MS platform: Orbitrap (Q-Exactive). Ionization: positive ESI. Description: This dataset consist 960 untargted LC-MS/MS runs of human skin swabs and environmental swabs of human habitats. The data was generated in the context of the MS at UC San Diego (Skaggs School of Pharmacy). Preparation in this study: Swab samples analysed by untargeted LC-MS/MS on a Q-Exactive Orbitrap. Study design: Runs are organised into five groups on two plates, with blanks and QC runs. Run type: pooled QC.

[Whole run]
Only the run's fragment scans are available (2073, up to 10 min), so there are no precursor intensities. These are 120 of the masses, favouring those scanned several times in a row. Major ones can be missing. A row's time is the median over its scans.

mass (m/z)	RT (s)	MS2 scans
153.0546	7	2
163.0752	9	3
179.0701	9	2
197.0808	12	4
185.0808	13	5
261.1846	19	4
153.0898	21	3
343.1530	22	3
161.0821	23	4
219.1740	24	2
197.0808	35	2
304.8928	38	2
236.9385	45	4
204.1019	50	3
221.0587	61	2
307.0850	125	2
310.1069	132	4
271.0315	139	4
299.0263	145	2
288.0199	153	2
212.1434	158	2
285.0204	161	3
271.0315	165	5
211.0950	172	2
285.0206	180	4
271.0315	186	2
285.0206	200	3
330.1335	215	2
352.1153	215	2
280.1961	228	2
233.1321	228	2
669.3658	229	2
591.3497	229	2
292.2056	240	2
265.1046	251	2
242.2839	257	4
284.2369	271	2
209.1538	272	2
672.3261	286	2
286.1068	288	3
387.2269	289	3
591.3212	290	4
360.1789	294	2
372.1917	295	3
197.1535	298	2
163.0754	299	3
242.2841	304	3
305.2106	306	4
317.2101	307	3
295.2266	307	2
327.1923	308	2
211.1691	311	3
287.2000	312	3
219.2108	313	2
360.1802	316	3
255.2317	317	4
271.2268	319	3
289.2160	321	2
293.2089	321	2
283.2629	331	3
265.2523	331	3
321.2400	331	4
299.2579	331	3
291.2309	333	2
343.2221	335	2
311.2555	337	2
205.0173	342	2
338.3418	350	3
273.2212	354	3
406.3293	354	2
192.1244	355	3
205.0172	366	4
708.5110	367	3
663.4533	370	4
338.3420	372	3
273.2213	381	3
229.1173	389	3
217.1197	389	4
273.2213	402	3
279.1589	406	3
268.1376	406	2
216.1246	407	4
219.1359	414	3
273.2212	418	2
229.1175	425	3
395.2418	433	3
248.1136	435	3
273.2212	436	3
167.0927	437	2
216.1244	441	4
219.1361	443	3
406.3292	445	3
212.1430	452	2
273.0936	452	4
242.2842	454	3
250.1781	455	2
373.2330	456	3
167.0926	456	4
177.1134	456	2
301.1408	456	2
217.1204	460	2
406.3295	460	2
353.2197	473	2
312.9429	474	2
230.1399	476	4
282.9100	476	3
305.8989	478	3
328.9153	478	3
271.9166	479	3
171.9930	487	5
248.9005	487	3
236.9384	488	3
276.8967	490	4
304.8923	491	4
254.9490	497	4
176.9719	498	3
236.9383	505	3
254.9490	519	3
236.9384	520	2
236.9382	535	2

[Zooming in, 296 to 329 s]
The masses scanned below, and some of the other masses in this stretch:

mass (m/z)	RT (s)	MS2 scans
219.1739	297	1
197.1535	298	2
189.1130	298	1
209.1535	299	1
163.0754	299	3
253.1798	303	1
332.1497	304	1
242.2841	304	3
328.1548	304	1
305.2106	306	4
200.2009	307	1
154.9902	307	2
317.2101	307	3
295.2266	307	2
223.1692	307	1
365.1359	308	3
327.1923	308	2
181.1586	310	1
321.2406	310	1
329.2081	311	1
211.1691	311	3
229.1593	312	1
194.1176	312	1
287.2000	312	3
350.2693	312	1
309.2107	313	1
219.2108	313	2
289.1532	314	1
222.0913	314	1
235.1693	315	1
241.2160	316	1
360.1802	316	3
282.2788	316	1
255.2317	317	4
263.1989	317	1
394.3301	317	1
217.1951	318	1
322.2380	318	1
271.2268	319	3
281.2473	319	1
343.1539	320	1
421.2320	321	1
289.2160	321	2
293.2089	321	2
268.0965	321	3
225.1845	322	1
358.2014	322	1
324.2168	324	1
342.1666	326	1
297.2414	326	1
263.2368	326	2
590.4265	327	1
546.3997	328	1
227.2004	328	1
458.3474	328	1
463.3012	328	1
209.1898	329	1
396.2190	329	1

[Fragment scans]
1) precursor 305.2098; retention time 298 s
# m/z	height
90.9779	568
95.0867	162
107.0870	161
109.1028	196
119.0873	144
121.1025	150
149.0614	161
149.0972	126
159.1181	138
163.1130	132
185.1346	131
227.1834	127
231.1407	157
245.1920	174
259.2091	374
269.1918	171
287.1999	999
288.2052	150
Precursor loses H2O to 287.1999.

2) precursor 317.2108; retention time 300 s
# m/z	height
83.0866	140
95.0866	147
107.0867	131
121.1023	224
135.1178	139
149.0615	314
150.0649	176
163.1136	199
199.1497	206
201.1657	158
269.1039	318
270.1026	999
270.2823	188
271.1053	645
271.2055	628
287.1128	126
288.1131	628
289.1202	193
Precursor loses CH2O2 to 271.2055.

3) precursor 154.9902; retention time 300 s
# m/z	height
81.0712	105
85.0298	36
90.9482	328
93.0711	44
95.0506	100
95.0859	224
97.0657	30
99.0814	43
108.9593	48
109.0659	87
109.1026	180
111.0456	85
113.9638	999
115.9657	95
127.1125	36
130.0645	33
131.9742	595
Likely iron adduct ion: FeC4H7N2O+.

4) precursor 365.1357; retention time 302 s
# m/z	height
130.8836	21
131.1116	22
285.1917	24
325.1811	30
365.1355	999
Tentative composition C20H22NaO5+. This ion alone may not settle the call.

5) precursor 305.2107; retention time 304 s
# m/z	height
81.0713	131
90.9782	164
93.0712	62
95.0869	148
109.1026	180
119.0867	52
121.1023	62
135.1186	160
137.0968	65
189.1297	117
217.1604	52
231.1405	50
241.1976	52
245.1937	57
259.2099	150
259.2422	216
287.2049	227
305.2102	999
The ion is C19H29O3+. A better scan would help confirm this.

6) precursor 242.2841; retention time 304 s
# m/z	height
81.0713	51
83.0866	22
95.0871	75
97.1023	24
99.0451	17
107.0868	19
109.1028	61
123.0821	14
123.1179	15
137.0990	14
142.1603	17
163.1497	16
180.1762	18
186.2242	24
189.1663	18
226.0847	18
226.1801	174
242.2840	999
The ion is C16H36N+. A better scan would help confirm this.

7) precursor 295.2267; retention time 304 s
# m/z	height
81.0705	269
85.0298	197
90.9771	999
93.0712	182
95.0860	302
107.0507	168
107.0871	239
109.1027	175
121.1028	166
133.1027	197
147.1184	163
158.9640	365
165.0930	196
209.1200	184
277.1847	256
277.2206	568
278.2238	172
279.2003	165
The ion is C18H31O3+. Some main peaks are unassigned, so the spectrum may be mixed.

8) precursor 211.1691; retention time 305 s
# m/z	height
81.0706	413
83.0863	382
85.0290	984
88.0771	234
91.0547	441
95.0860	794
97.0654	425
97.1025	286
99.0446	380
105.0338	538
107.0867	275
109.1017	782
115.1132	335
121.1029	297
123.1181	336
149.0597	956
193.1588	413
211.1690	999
Ion C13H23O2+, likely [M+H]+ of C13H22O2; structure open.
Fragment ions:
m/z 81.0706 C6H9+
m/z 83.0863 C6H11+
m/z 85.0290 C4H5O2+
m/z 91.0547 C7H7+
m/z 95.0860 C7H11+
m/z 97.0654 C6H9O+
m/z 99.0446 C5H7O2+
m/z 107.0867 C8H11+
m/z 109.1017 C8H13+
m/z 123.1181 C9H15+ loss of C4H8O2
m/z 193.1588 C13H21O+ loss of H2O
m/z 211.1690 C13H23O2+ (precursor)

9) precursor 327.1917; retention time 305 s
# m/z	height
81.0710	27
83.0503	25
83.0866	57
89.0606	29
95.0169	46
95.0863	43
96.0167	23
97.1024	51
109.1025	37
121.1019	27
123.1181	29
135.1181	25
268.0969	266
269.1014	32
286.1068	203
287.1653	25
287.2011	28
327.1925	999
The ion is C19H28NaO3+. This ion alone may not settle the call.

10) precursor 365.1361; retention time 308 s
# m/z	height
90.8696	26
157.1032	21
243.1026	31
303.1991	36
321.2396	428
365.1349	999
Tentative composition C20H22NaO5+. A better scan would help confirm this.

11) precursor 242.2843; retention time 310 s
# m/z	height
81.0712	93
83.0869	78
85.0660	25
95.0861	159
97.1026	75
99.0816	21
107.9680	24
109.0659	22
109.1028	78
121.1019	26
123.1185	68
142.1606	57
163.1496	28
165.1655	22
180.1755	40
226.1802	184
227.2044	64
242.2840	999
Tentative composition C16H36N+.

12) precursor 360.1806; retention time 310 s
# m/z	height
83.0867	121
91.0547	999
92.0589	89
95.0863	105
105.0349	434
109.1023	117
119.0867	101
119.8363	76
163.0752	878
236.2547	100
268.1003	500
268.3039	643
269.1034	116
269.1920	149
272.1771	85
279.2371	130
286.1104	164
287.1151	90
Likely Di(propylene glycol) dibenzoate, CC(COCC(C)OC(=O)c1ccccc1)OC(=O)c1ccccc1 or a close isomer (C20H22O5, [M+NH4]+).
Fragment ions:
m/z 83.0867 C6H11+
m/z 91.0547 C7H7+
m/z 95.0863 C7H11+
m/z 109.1023 C8H13+
m/z 119.0867 C9H11+
m/z 163.0752 C10H11O2+
Chance of each structure for C20H22O5 [M+NH4]+:
Di(propylene glycol) dibenzoate, CC(COCC(C)OC(=O)c1ccccc1)OC(=O)c1ccccc1 21%
2-(2-benzoyloxypropoxy)propyl benzoate, CC(COC(=O)c1ccccc1)OCC(C)OC(=O)c1ccccc1 5%
3-(3-benzoyloxypropoxy)propyl benzoate, O=C(OCCCOCCCOC(=O)c1ccccc1)c1ccccc1 4%
2-[2-(2-phenylacetyl)oxyethoxy]ethyl 2-phenylacetate, O=C(Cc1ccccc1)OCCOCCOC(=O)Cc1ccccc1 3%
none of these 67%

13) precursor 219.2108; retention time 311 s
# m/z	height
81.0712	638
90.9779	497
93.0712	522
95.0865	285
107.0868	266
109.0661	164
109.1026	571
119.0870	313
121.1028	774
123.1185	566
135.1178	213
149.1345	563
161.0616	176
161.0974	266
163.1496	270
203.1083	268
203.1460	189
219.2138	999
The ion is C16H27+. A better scan would help confirm this.

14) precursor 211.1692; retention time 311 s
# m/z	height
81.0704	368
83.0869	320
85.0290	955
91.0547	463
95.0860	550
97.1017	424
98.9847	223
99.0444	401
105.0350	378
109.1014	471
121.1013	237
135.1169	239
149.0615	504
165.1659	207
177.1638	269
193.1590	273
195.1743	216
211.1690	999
Ion C13H23O2+, likely [M+H]+ of C13H22O2; structure open.
Fragment ions:
m/z 81.0704 C6H9+
m/z 85.0290 C4H5O2+
m/z 91.0547 C7H7+
m/z 95.0860 C7H11+
m/z 97.1017 C7H13+
m/z 99.0444 C5H7O2+
m/z 109.1014 C8H13+
m/z 121.1013 C9H13+ loss of C4H10O2
m/z 135.1169 C10H15+ loss of C3H8O2
m/z 193.1590 C13H21O+ loss of H2O
m/z 211.1690 C13H23O2+ (precursor)

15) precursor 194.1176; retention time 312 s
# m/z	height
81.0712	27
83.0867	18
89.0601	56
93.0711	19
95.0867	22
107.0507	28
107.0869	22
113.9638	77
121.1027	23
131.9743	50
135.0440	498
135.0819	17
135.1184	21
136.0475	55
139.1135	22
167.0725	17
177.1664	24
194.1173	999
The ion is C11H16NO2+. A better scan would help confirm this.
Fragment ions:
m/z 95.0867 C7H11+ loss of C4H5NO2
m/z 135.0440 C8H7O2+ loss of C3H9N
m/z 194.1173 C11H16NO2+ (precursor)

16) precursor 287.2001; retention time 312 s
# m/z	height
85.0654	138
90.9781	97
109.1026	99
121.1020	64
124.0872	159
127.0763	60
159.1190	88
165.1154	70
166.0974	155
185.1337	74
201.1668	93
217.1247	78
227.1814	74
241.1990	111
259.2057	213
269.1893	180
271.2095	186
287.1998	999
The ion is C19H27O2+. A better scan would help confirm this.

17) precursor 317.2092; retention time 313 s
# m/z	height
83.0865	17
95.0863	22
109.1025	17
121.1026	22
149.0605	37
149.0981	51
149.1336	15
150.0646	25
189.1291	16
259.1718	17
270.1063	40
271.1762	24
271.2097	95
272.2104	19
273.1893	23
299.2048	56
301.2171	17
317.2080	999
Tentative composition C18H30NaO3+. A better scan would help confirm this.

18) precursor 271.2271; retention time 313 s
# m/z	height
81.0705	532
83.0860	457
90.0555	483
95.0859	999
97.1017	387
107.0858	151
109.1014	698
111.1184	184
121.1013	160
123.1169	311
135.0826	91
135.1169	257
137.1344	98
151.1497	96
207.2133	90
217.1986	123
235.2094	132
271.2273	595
Ion C16H31O3+, likely [M+H]+ of C16H30O3; structure open.
Fragment ions:
m/z 81.0705 C6H9+
m/z 83.0860 C6H11+
m/z 95.0859 C7H11+
m/z 97.1017 C7H13+
m/z 107.0858 C8H11+
m/z 109.1014 C8H13+
m/z 121.1013 C9H13+
m/z 123.1169 C9H15+
m/z 135.1169 C10H15+
m/z 271.2273 C16H31O3+ (precursor)

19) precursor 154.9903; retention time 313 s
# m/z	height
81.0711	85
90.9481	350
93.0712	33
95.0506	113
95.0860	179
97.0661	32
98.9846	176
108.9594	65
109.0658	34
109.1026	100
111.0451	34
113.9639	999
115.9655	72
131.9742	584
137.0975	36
Likely iron adduct ion: FeC4H7N2O+.

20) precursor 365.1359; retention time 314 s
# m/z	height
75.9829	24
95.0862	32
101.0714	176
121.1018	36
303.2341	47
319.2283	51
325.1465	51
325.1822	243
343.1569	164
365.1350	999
The ion is C20H22NaO5+. A better scan would help confirm this.

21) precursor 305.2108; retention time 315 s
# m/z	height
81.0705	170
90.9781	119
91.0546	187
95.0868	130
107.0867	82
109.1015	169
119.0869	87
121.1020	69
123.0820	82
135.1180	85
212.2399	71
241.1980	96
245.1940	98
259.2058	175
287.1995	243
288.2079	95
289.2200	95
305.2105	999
The ion is C19H29O3+.
Fragment ions:
m/z 81.0705 C6H9+
m/z 91.0546 C7H7+
m/z 107.0867 C8H11+
m/z 109.1015 C8H13+
m/z 121.1020 C9H13+
m/z 135.1180 C10H15+
m/z 259.2058 C18H27O+ loss of CH2O2
m/z 305.2105 C19H29O3+ (precursor)

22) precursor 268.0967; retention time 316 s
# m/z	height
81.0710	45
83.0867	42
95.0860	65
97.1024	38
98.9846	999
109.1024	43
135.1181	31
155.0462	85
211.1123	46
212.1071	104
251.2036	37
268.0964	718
The ion is C16H14NO3+. A better scan would help confirm this. Some main peaks are unassigned, so the spectrum may be mixed.

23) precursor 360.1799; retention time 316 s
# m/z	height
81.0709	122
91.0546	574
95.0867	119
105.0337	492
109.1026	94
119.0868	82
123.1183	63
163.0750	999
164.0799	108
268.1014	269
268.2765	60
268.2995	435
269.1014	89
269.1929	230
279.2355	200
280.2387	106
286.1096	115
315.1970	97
Likely Di(propylene glycol) dibenzoate, CC(COCC(C)OC(=O)c1ccccc1)OC(=O)c1ccccc1 or a close isomer (C20H22O5, [M+NH4]+).
Fragment ions:
m/z 81.0709 C6H9+
m/z 91.0546 C7H7+
m/z 95.0867 C7H11+
m/z 105.0337 C7H5O+
m/z 119.0868 C9H11+
m/z 163.0750 C10H11O2+
Chance of each structure for C20H22O5 [M+NH4]+:
Di(propylene glycol) dibenzoate, CC(COCC(C)OC(=O)c1ccccc1)OC(=O)c1ccccc1 21%
2-(2-benzoyloxypropoxy)propyl benzoate, CC(COC(=O)c1ccccc1)OCC(C)OC(=O)c1ccccc1 5%
3-(3-benzoyloxypropoxy)propyl benzoate, O=C(OCCCOCCCOC(=O)c1ccccc1)c1ccccc1 4%
2-[2-(2-phenylacetyl)oxyethoxy]ethyl 2-phenylacetate, O=C(Cc1ccccc1)OCCOCCOC(=O)Cc1ccccc1 3%
none of these 67%

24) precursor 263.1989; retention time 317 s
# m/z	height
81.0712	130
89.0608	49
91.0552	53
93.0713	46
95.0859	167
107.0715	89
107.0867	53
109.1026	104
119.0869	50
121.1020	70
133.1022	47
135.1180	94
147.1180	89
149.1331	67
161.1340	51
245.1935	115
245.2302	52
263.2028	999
Small ions: 95.0859 C7H11+.

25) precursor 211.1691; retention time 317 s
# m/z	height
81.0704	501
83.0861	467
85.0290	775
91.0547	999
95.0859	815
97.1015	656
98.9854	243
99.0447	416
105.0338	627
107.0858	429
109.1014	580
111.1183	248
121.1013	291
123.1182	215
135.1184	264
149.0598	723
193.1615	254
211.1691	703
Ion C13H23O2+, likely [M+H]+ of C13H22O2; structure open.
Fragment ions:
m/z 81.0704 C6H9+
m/z 83.0861 C6H11+
m/z 85.0290 C4H5O2+
m/z 91.0547 C7H7+
m/z 95.0859 C7H11+
m/z 97.1015 C7H13+
m/z 99.0447 C5H7O2+
m/z 107.0858 C8H11+
m/z 109.1014 C8H13+
m/z 121.1013 C9H13+ loss of C4H10O2
m/z 211.1691 C13H23O2+ (precursor)

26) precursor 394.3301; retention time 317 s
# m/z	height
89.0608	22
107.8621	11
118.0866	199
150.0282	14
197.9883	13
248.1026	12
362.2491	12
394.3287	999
Candidate ion formulas, none certain: C24H44NO3+, score 0.11. Small ions: 118.0866 C5H12NO2+.

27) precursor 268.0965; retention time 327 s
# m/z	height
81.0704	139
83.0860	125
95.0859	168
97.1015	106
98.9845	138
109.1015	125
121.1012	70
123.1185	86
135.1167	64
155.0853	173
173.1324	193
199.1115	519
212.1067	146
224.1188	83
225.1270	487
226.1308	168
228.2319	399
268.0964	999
Tentative composition C16H14NO3+. This spectrum alone may not be enough to confirm it.

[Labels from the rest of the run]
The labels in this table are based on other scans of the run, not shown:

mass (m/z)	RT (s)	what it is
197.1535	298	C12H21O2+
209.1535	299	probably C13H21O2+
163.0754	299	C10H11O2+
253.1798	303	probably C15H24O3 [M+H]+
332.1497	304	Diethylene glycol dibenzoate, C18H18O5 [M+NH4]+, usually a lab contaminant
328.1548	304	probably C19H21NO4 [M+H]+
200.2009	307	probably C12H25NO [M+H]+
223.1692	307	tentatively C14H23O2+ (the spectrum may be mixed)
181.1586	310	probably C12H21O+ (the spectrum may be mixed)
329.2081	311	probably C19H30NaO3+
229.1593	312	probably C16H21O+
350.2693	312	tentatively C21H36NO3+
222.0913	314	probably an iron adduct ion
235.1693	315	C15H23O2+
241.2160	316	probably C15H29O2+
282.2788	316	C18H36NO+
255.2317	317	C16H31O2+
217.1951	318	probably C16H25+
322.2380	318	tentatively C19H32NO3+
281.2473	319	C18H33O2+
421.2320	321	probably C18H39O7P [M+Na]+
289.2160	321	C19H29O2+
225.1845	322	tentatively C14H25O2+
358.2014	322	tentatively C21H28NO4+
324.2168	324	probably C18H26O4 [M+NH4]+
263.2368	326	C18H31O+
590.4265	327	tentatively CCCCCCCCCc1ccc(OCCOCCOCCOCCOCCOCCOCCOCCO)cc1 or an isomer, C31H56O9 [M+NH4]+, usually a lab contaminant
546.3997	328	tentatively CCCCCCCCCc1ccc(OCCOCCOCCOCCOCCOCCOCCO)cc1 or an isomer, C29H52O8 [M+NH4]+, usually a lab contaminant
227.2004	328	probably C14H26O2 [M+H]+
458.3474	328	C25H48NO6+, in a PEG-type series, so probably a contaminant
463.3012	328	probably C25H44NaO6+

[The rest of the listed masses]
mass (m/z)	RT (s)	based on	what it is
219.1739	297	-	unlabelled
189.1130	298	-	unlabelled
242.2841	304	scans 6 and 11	probably C16H36N+
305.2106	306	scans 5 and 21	probably C19H29O3+
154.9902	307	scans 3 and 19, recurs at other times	probably an iron adduct ion (perhaps background, or a peak's tail)
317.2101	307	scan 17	tentatively C18H30NaO3+
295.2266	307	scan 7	probably C18H31O3+ (the spectrum may be mixed)
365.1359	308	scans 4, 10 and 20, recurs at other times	tentatively C20H22NaO5+ (perhaps background, or a peak's tail)
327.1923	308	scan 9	probably C19H28NaO3+
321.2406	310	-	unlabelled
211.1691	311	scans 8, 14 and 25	probably C13H22O2 [M+H]+
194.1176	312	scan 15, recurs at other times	probably C11H16NO2+ (perhaps background, or a peak's tail)
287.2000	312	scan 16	probably C19H27O2+
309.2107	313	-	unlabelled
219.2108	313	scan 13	probably C16H27+
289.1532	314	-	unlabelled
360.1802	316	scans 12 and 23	likely Di(propylene glycol) dibenzoate or an isomer, C20H22O5 [M+NH4]+, usually a lab contaminant
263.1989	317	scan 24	unlabelled
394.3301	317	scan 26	unlabelled
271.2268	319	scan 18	probably C16H30O3 [M+H]+
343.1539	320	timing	probably [M+H]+ of the molecule that gives 360.1802 (likely Di(propylene glycol) dibenzoate or an isomer), usually a lab contaminant
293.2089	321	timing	probably [M+Na]+ of the molecule that gives 271.2268 (C16H30O3)
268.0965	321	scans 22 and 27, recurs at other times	probably C16H14NO3+ (the spectrum may be mixed) (perhaps background, or a peak's tail)
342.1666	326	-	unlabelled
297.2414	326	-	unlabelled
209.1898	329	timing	probably [M+H-H2O]+ of the molecule that gives 227.2004 (C14H26O2)
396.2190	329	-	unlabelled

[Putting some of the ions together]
- At 316 s, 2 masses probably come from one molecule, likely Di(propylene glycol) dibenzoate or an isomer (C20H22O5), usually a lab contaminant: 360.1802 [M+NH4]+ and 343.1539 [M+H]+.
- At 319 s, 2 masses probably come from one molecule, C16H30O3: 271.2268 [M+H]+ and 293.2089 [M+Na]+.
- At 328 s, 2 masses probably come from one molecule, C14H26O2: 227.2004 [M+H]+ and 209.1898 [M+H-H2O]+.